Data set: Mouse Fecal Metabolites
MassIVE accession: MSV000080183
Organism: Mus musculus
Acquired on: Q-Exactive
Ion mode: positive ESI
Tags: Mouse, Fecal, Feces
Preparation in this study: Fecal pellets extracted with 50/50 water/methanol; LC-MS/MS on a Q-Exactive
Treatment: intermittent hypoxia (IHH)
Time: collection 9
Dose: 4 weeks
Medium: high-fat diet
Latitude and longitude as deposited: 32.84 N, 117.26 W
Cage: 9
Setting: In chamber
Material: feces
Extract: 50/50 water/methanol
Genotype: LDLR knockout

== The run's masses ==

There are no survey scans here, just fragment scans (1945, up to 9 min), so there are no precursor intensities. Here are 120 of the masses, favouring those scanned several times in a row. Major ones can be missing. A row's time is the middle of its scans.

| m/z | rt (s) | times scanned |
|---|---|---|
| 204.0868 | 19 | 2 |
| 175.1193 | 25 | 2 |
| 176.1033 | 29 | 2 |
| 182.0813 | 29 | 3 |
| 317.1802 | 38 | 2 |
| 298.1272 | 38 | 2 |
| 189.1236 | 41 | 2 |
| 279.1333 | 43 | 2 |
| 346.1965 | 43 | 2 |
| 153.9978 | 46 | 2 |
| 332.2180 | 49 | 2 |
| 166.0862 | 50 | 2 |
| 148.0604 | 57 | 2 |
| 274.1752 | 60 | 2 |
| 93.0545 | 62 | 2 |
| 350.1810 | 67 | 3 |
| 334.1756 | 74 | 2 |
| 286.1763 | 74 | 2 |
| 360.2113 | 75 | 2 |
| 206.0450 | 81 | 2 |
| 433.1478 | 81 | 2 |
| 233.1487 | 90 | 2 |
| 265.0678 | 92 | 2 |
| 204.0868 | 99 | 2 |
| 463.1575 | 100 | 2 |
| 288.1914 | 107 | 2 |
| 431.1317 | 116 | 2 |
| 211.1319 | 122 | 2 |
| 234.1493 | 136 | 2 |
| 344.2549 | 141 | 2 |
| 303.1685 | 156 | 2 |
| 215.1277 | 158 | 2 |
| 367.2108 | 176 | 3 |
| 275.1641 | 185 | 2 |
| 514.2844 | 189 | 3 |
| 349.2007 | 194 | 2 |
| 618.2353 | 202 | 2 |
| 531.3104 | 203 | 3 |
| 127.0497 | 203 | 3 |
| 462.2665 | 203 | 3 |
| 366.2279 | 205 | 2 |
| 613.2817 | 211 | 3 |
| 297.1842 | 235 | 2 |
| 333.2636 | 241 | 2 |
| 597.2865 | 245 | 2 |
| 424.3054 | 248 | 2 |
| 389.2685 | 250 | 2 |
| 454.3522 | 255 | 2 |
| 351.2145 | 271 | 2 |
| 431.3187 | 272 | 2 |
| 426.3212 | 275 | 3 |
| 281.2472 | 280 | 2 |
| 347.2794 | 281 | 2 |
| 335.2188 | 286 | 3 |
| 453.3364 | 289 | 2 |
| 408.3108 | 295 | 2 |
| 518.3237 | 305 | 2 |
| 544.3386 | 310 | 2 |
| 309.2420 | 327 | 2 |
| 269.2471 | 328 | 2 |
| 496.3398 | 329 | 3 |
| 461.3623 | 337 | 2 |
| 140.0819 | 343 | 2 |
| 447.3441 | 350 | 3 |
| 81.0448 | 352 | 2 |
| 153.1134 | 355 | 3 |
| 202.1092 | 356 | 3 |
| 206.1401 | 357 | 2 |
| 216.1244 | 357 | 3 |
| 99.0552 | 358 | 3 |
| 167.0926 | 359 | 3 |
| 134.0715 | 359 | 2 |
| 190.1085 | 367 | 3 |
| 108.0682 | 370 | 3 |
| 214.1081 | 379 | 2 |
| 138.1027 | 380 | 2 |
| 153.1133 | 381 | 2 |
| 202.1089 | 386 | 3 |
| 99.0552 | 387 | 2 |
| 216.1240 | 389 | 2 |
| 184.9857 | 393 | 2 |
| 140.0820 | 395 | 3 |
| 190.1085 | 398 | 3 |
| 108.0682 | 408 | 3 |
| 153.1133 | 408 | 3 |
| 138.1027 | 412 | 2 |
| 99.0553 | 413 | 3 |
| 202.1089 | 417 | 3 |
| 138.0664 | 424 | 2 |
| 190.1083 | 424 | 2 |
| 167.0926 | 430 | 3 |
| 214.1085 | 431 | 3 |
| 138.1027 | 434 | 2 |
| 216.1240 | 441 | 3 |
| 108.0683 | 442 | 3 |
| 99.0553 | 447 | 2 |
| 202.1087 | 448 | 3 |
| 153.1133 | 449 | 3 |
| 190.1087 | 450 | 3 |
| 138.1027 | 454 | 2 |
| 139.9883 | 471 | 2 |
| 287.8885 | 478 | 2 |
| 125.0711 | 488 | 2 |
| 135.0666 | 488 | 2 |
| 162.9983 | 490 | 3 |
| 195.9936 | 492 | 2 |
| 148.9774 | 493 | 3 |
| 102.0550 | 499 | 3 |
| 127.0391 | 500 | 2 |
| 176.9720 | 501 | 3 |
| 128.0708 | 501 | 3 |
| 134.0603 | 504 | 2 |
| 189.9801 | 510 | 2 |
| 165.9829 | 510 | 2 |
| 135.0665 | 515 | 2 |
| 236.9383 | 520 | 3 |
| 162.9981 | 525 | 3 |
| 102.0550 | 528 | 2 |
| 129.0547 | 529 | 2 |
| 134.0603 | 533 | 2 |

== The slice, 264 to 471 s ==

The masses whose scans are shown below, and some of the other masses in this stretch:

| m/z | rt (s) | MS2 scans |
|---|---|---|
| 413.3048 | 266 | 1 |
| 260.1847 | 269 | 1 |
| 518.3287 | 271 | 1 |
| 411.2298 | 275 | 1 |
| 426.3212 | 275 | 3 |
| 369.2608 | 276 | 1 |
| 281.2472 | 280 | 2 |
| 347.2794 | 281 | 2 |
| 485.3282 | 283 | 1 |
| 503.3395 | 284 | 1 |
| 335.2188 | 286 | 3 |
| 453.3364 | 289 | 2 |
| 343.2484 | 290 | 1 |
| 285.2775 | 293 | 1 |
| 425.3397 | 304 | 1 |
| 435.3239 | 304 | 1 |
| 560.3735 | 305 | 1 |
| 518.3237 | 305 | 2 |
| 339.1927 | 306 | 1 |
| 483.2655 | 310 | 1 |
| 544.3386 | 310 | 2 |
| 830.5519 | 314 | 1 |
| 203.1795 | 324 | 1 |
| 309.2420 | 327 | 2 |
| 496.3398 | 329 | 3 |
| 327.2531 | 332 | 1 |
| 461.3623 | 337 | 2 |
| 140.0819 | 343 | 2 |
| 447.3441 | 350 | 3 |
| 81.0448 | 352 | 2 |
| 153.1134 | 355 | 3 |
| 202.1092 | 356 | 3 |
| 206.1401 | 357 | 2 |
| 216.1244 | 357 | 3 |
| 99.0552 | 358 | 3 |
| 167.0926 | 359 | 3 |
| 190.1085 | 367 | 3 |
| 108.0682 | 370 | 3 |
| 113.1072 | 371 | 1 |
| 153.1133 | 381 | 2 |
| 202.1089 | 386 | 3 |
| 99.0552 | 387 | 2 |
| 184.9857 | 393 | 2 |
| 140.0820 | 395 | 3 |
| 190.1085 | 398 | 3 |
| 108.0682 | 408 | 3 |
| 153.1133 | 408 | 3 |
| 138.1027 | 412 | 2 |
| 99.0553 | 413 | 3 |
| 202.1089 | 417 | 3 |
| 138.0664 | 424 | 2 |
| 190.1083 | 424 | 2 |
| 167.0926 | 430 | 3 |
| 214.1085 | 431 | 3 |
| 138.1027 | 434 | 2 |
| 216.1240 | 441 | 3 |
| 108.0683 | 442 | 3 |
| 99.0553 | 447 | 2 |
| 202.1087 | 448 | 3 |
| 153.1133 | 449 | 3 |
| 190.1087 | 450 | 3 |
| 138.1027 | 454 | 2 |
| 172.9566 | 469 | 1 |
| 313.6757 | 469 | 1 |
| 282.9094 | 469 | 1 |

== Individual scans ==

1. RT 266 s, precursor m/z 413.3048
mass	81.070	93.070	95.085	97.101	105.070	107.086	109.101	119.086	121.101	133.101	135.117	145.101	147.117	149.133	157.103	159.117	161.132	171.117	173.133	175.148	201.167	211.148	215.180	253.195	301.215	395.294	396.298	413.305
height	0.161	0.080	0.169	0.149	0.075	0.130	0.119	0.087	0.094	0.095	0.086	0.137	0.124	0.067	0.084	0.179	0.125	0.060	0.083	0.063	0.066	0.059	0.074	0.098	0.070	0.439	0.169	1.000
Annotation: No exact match. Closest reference: Dehydroeburicoic acid, C=C(CCC(C(=O)O)C1CCC2(C)C3=CCC4C(C)(CCC(O)C4(C)C)C3=CCC12C)C(C)C ([M+H]+ 469.3676), shifted by -56.0626 (-C4H8). Formula C27H40O3, [M+H]+. Treat the relationship as a lead only.
Peak assignments:
81.070 C6H9+
93.070 C7H9+
95.085 C7H11+
97.101 C7H13+
105.070 C8H9+
107.086 C8H11+
109.101 C8H13+
119.086 C9H11+
121.101 C9H13+
133.101 C10H13+
135.117 C10H15+
145.101 C11H13+
147.117 C11H15+
149.133 C11H17+
159.117 C12H15+
161.132 C12H17+
171.117 C13H15+
173.133 C13H17+
175.148 C13H19+
211.148 C16H19+
215.180 C16H23+
253.195 C19H25+
395.294 C27H39O2+ loss of H2O
413.305 C27H41O3+ (precursor)

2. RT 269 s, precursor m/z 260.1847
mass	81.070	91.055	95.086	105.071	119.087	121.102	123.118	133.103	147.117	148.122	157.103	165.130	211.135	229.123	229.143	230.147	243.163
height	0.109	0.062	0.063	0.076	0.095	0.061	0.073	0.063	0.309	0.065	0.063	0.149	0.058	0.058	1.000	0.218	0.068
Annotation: Tentative composition C13H26NO4+. Another ion of the same compound would help confirm this.
Peak assignments:
81.070 C6H9+
91.055 C7H7+
95.086 C7H11+
147.117 C11H15+
229.143 C12H21O4+ loss of CH5N

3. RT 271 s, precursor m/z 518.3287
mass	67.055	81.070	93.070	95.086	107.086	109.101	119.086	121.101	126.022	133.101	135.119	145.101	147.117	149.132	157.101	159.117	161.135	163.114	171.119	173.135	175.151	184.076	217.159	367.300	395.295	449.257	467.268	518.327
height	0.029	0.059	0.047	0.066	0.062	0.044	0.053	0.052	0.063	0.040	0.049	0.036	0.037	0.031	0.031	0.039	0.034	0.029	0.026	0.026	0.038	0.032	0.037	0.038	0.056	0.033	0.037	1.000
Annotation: Formula only (level 4): ion C30H48NO4S+; adduct uncertain.
Peak assignments:
67.055 C5H7+
81.070 C6H9+
93.070 C7H9+
95.086 C7H11+
107.086 C8H11+
109.101 C8H13+
119.086 C9H11+
121.101 C9H13+
126.022 C2H8NO3S+
133.101 C10H13+
145.101 C11H13+
147.117 C11H15+
149.132 C11H17+
157.101 C12H13+
159.117 C12H15+
171.119 C10H19S+
173.135 C10H21S+
175.151 C10H23S+
184.076 C12H10NO+
217.159 C15H21O+
367.300 C26H39O+
395.295 C27H39O2+
449.257 C25H39NO4S+•
518.327 C30H48NO4S+ (precursor)

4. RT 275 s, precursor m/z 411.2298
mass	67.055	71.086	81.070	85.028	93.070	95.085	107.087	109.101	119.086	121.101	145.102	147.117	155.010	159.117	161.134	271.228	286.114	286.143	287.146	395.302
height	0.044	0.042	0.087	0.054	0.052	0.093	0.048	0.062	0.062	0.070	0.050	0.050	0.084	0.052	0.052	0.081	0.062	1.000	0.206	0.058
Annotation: Small ions: 159.117 C12H15+, 145.102 C11H13+, 121.101 C9H13+, 119.086 C9H11+, 109.101 C8H13+, 95.085 C7H11+, 93.070 C7H9+, 85.028 C4H5O2+, 81.070 C6H9+. Formula: undetermined. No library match.

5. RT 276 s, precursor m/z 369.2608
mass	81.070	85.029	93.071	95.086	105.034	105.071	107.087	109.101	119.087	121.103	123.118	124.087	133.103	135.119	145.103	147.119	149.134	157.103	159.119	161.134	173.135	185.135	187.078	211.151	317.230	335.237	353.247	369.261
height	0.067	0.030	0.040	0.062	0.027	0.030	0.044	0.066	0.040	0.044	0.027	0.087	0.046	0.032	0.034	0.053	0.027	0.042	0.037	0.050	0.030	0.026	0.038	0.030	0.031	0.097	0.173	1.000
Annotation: Small ions: 109.101 C8H13+, 107.087 C8H11+, 105.071 C8H9+, 95.086 C7H11+, 93.071 C7H9+, 85.029 C4H5O2+, 81.070 C6H9+. Formula: undetermined. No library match.

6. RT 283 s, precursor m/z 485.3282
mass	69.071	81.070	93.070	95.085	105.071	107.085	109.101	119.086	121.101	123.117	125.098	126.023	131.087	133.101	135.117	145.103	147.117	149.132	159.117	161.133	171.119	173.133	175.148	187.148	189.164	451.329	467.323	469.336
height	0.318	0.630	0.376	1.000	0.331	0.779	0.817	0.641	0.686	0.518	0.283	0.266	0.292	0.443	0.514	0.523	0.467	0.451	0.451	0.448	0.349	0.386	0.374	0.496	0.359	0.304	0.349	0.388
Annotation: Composition C30H45O5+; not identified further. Class: Prenol lipids.
Peak assignments:
69.071 C5H9+
81.070 C6H9+
93.070 C7H9+
95.085 C7H11+
105.071 C8H9+
107.085 C8H11+
109.101 C8H13+
119.086 C9H11+
121.101 C9H13+
123.117 C9H15+
133.101 C10H13+
135.117 C10H15+
147.117 C11H15+
149.132 C11H17+
159.117 C12H15+
161.133 C12H17+
173.133 C13H17+
175.148 C13H19+
187.148 C14H19+
189.164 C14H21+

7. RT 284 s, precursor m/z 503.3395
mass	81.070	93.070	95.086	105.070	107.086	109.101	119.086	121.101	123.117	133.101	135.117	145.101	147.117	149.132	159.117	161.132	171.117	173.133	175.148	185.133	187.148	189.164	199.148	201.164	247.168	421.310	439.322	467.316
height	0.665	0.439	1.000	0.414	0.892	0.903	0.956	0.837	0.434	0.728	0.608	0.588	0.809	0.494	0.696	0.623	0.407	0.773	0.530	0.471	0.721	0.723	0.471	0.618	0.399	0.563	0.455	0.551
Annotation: C30H47O6+; most likely C30H46O6 as [M+H]+. No structure assigned. Class: Prenol lipids.
Peak assignments:
81.070 C6H9+
93.070 C7H9+
95.086 C7H11+
105.070 C8H9+
107.086 C8H11+
109.101 C8H13+
119.086 C9H11+
121.101 C9H13+
123.117 C9H15+
133.101 C10H13+
135.117 C10H15+
145.101 C11H13+
147.117 C11H15+
149.132 C11H17+
159.117 C12H15+
161.132 C12H17+
171.117 C13H15+
173.133 C13H17+
175.148 C13H19+
185.133 C14H17+
187.148 C14H19+
189.164 C14H21+
199.148 C15H19+
201.164 C15H21+
247.168 C16H23O2+
421.310 C29H41O2+
439.322 C29H43O3+ loss of CH2O2 + H2O
467.316 C30H43O4+ loss of 2 H2O

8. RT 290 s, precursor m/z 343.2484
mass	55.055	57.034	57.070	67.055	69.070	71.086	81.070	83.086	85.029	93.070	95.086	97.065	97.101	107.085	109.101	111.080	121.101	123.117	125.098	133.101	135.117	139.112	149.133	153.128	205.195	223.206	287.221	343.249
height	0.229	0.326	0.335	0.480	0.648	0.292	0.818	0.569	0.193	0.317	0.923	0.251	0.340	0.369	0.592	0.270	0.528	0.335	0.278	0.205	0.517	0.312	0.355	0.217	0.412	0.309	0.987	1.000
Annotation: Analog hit: MG 16:1 | [M+H-H2O]+ | delta +31.9898 | +O2. Ion formula C19H35O5+. Reads as two more oxygens. Treat the relationship as a lead only.
Peak assignments:
55.055 C4H7+
57.034 C3H5O+
57.070 C4H9+
67.055 C5H7+
69.070 C5H9+
71.086 C5H11+
81.070 C6H9+
83.086 C6H11+
93.070 C7H9+
95.086 C7H11+
97.065 C6H9O+
97.101 C7H13+
107.085 C8H11+
109.101 C8H13+
111.080 C7H11O+
121.101 C9H13+
123.117 C9H15+
135.117 C10H15+
139.112 C9H15O+
149.133 C11H17+
153.128 C10H17O+
343.249 C19H35O5+ (precursor)

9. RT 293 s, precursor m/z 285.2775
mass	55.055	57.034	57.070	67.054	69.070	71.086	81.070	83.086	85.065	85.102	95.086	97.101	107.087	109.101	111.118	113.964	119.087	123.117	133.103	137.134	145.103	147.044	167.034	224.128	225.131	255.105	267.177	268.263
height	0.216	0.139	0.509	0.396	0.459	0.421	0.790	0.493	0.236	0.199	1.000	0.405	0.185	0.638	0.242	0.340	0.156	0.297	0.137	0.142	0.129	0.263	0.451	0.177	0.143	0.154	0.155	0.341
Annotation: Composition C18H37O2+; not identified further. Class: Fatty Acyls.
Peak assignments:
55.055 C4H7+
57.034 C3H5O+
57.070 C4H9+
67.054 C5H7+
69.070 C5H9+
71.086 C5H11+
81.070 C6H9+
83.086 C6H11+
85.065 C5H9O+
85.102 C6H13+
95.086 C7H11+
97.101 C7H13+
109.101 C8H13+
123.117 C9H15+

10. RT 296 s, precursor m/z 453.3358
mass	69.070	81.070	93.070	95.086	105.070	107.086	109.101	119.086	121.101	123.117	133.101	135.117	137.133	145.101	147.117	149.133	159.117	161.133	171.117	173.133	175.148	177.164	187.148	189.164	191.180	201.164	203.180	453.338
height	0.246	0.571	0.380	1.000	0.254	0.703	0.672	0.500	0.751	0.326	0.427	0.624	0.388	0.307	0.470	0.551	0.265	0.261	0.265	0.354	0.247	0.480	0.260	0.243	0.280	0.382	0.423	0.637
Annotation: Composition C30H45O3+; not identified further.
Peak assignments:
69.070 C5H9+
81.070 C6H9+
93.070 C7H9+
95.086 C7H11+
105.070 C8H9+
107.086 C8H11+
109.101 C8H13+
119.086 C9H11+
121.101 C9H13+
123.117 C9H15+
133.101 C10H13+
135.117 C10H15+
137.133 C10H17+
145.101 C11H13+
147.117 C11H15+
149.133 C11H17+
159.117 C12H15+
161.133 C12H17+
171.117 C13H15+
173.133 C13H17+
175.148 C13H19+
177.164 C13H21+
187.148 C14H19+
189.164 C14H21+
191.180 C14H23+
201.164 C15H21+
203.180 C15H23+
453.338 C30H45O3+ (precursor)

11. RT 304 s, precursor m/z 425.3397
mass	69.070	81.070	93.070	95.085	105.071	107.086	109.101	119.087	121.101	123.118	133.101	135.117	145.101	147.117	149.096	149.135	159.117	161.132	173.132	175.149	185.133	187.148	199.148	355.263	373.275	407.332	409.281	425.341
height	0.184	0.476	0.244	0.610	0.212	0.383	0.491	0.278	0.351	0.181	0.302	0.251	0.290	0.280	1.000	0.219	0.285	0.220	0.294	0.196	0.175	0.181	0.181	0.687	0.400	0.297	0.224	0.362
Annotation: Composition C29H45O2+; not identified further.
Peak assignments:
69.070 C5H9+
81.070 C6H9+
93.070 C7H9+
95.085 C7H11+
107.086 C8H11+
109.101 C8H13+
121.101 C9H13+
133.101 C10H13+
135.117 C10H15+
145.101 C11H13+
147.117 C11H15+
149.096 C10H13O+
159.117 C12H15+
161.132 C12H17+
173.132 C13H17+
175.149 C13H19+
185.133 C14H17+
187.148 C14H19+
199.148 C15H19+
355.263 C24H35O2+ loss of C5H10
407.332 C29H43O+ loss of H2O
425.341 C29H45O2+ (precursor)

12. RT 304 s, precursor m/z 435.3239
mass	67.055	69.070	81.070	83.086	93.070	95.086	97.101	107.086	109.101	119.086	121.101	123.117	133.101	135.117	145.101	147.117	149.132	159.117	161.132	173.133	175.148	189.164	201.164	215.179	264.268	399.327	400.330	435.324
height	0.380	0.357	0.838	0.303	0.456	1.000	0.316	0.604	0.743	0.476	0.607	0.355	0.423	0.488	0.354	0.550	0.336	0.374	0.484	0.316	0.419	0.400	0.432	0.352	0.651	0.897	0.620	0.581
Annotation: The ion is best explained as C30H43O2+.
Peak assignments:
67.055 C5H7+
69.070 C5H9+
81.070 C6H9+
83.086 C6H11+
93.070 C7H9+
95.086 C7H11+
97.101 C7H13+
107.086 C8H11+
109.101 C8H13+
119.086 C9H11+
121.101 C9H13+
123.117 C9H15+
133.101 C10H13+
135.117 C10H15+
145.101 C11H13+
147.117 C11H15+
149.132 C11H17+
159.117 C12H15+
161.132 C12H17+
173.133 C13H17+
175.148 C13H19+
189.164 C14H21+
201.164 C15H21+
215.179 C16H23+
435.324 C30H43O2+ (precursor)

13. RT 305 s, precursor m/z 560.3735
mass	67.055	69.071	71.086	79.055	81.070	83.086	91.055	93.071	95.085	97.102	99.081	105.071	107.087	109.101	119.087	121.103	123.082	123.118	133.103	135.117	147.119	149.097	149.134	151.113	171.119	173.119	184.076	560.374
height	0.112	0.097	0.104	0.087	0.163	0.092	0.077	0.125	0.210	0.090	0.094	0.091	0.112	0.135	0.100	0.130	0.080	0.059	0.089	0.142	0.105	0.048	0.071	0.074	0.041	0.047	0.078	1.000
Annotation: Small ions: 149.097 C10H13O+, 135.117 C10H15+, 123.118 C9H15+, 109.101 C8H13+, 107.087 C8H11+, 105.071 C8H9+, 99.081 C6H11O+, 97.102 C7H13+, 95.085 C7H11+, 93.071 C7H9+, 91.055 C7H7+, 83.086 C6H11+, 81.070 C6H9+, 79.055 C6H7+, 71.086 C5H11+, 69.071 C5H9+, 67.055 C5H7+. Often a marker: 91.055 (benzyl or tropylium); isomers are possible. Formula: undetermined. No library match.

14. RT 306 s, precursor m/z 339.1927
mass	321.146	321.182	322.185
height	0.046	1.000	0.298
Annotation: Composition C20H28NaO3+; not identified further. Another ion of the same compound would help confirm this.
Peak assignments:
321.182 C20H26NaO2+ loss of H2O

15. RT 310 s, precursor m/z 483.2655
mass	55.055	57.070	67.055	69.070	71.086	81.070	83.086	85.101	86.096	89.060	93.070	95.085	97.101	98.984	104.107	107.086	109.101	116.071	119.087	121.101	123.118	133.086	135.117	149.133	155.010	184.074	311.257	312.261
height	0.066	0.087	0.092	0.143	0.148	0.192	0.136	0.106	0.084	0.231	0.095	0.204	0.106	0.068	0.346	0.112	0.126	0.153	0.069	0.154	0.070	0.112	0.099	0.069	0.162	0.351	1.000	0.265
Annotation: Small ions: 149.133 C11H17+, 135.117 C10H15+, 121.101 C9H13+, 116.071 C5H10NO2+, 109.101 C8H13+, 107.086 C8H11+, 104.107 C5H14NO+, 97.101 C7H13+, 95.085 C7H11+, 93.070 C7H9+, 89.060 C4H9O2+, 86.096 C5H12N+, 85.101 C6H13+, 83.086 C6H11+, 81.070 C6H9+, 71.086 C5H11+, 69.070 C5H9+, 67.055 C5H7+, 57.070 C4H9+, 55.055 C4H7+. Often a marker: 104.107 (choline), 89.060 (polyethylene glycol unit); isomers are possible. Formula: undetermined. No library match.

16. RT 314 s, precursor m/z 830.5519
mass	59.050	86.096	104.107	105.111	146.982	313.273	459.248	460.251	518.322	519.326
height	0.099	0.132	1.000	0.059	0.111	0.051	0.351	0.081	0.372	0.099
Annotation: [M+Na]+ of C42H82NO11P; a weak lead is CCCCCCCCCCCCCCCC(=O)OCC(COP(=O)([O-])OCC[N+](C)(C)C)OC(=O)CCCCCCCC1OOC(CCCCCCCC)O1 or something close to it.
Peak assignments:
59.050 C3H7O+
86.096 C5H12N+
104.107 C5H14NO+
146.982 C2H5NaO4P+
313.273 C19H37O3+
Possible structures for C42H82NO11P [M+Na]+ (probability):
CCCCCCCCCCCCCCCC(=O)OCC(COP(=O)([O-])OCC[N+](C)(C)C)OC(=O)CCCCCCCC1OOC(CCCCCCCC)O1: 0.38
something else: 0.62

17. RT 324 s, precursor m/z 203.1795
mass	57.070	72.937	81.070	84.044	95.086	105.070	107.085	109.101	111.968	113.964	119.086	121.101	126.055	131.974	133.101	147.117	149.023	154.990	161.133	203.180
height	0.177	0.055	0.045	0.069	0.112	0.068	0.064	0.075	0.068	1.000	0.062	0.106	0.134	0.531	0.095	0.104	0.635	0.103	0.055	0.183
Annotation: Composition C15H23+; not identified further. A better scan would help confirm this. Some main peaks are unassigned, so the spectrum may be mixed.

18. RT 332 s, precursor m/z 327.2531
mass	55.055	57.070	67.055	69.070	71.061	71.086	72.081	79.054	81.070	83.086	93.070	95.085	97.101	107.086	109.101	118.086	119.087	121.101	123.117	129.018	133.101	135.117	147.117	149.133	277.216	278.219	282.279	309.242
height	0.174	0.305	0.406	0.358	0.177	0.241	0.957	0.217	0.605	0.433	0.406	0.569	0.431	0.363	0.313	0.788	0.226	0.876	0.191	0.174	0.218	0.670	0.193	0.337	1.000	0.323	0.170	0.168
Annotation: Composition C19H35O4+; not identified further.
Peak assignments:
55.055 C4H7+
57.070 C4H9+
67.055 C5H7+
69.070 C5H9+
71.086 C5H11+
79.054 C6H7+
81.070 C6H9+
83.086 C6H11+
93.070 C7H9+
95.085 C7H11+
97.101 C7H13+
107.086 C8H11+
109.101 C8H13+
121.101 C9H13+
123.117 C9H15+
129.018 C5H5O4+
133.101 C10H13+
135.117 C10H15+
147.117 C11H15+
149.133 C11H17+
277.216 C18H29O2+
309.242 C19H33O3+ loss of H2O

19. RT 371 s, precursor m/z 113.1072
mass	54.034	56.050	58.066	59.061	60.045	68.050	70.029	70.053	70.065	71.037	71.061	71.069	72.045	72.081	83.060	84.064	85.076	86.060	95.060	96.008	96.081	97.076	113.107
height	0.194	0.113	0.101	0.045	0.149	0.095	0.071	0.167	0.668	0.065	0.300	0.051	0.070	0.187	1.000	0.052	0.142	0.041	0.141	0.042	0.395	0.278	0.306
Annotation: C6H13N2+; most likely C6H12N2 as [M+H]+. No structure assigned.
Peak assignments:
54.034 C3H4N+ loss of C3H9N
56.050 C3H6N+ loss of C3H7N
58.066 C3H8N+ loss of C3H5N
59.061 C2H7N2+ loss of C4H6
68.050 C4H6N+ loss of C2H7N
70.065 C4H8N+ loss of C2H5N
71.061 C3H7N2+ loss of C3H6
72.081 C4H10N+ loss of C2H3N
83.060 C4H7N2+ loss of C2H6
85.076 C4H9N2+ loss of C2H4
96.081 C6H10N+ loss of NH3
97.076 C5H9N2+ loss of CH4
113.107 C6H13N2+ (precursor)

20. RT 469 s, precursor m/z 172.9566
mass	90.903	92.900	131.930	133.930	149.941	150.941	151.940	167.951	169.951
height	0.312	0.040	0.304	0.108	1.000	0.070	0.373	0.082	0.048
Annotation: Likely inorganic or metal-containing ion.

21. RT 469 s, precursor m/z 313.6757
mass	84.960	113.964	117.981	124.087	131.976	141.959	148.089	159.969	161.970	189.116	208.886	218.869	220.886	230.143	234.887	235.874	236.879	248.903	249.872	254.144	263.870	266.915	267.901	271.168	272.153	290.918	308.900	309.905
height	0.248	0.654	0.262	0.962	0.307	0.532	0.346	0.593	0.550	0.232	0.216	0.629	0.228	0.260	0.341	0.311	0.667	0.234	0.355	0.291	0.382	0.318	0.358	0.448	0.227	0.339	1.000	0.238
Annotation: Likely inorganic or metal-containing ion.

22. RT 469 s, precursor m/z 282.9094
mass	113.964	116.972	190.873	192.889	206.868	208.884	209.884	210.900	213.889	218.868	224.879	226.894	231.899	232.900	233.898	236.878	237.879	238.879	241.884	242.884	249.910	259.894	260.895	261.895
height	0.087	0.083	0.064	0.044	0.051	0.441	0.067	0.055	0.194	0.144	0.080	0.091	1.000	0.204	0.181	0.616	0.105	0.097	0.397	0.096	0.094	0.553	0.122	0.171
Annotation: Likely inorganic or metal-containing ion.

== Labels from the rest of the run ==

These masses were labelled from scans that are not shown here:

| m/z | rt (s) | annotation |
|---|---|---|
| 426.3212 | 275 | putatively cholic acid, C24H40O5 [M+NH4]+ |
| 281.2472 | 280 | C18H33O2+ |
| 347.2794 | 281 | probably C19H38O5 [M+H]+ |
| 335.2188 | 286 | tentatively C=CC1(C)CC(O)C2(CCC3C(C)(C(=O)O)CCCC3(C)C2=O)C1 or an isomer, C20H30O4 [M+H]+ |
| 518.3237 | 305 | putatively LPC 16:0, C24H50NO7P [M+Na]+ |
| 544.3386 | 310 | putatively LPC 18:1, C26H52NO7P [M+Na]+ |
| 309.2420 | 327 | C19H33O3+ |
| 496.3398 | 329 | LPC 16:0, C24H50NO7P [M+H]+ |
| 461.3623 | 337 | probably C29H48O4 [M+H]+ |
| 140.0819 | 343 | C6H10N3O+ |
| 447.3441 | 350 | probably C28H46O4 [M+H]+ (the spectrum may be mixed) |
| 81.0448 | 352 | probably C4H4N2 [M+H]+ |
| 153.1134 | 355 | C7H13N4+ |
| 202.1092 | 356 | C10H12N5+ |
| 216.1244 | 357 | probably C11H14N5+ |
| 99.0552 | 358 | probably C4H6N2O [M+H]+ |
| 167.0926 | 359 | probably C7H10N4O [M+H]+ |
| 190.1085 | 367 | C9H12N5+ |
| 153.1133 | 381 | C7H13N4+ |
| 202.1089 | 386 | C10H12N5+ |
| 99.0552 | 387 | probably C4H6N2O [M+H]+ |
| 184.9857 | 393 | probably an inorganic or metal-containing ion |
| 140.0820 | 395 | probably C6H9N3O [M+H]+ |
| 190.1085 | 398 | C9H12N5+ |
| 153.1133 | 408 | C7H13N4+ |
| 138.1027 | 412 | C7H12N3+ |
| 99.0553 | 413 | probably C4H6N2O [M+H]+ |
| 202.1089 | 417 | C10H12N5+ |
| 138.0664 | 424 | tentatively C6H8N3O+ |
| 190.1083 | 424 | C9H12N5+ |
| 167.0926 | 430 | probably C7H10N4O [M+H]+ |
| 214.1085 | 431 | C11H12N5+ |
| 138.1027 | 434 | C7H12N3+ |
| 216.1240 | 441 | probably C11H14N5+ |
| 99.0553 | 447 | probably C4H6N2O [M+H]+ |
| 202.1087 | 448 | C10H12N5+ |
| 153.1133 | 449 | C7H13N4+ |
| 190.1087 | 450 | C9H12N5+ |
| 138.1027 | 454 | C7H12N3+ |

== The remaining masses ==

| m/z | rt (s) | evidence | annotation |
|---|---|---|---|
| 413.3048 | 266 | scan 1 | probably C27H40O3 [M+H]+ |
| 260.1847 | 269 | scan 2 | tentatively C13H26NO4+ |
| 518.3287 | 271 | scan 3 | C30H48NO4S+ |
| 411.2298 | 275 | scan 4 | unknown |
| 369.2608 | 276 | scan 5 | unknown |
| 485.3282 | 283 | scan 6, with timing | probably [M+H-H2O]+ of the molecule that gives 503.3395 (C30H46O6) |
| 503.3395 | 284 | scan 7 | probably C30H46O6 [M+H]+ |
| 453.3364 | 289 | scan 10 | C30H45O3+ |
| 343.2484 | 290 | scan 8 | C19H35O5+ |
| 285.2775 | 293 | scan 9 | C18H37O2+ |
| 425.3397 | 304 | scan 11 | C29H45O2+ |
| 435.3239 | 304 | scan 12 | C30H43O2+ |
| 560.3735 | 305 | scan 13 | unknown |
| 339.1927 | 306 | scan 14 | probably C20H28NaO3+ |
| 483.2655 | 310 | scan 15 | unknown |
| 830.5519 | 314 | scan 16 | tentatively CCCCCCCCCCCCCCCC(=O)OCC(COP(=O)([O-])OCC[N+](C)(C)C)OC(=O)CCCCCCCC1OOC(CCCCCCCC)O1 or an isomer, C42H82NO11P [M+Na]+ |
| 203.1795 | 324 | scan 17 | probably C15H23+ (the spectrum may be mixed) |
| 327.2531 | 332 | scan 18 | C19H35O4+ |
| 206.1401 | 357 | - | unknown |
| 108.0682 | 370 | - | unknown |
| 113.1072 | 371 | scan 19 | probably C6H12N2 [M+H]+ |
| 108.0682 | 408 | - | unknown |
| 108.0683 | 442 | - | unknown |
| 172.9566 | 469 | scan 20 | probably an inorganic or metal-containing ion |
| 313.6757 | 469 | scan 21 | probably an inorganic or metal-containing ion |
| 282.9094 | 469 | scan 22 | probably an inorganic or metal-containing ion |

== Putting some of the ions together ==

- At 284 s, 2 masses probably come from one molecule, C30H46O6: 503.3395 [M+H]+ and 485.3282 [M+H-H2O]+.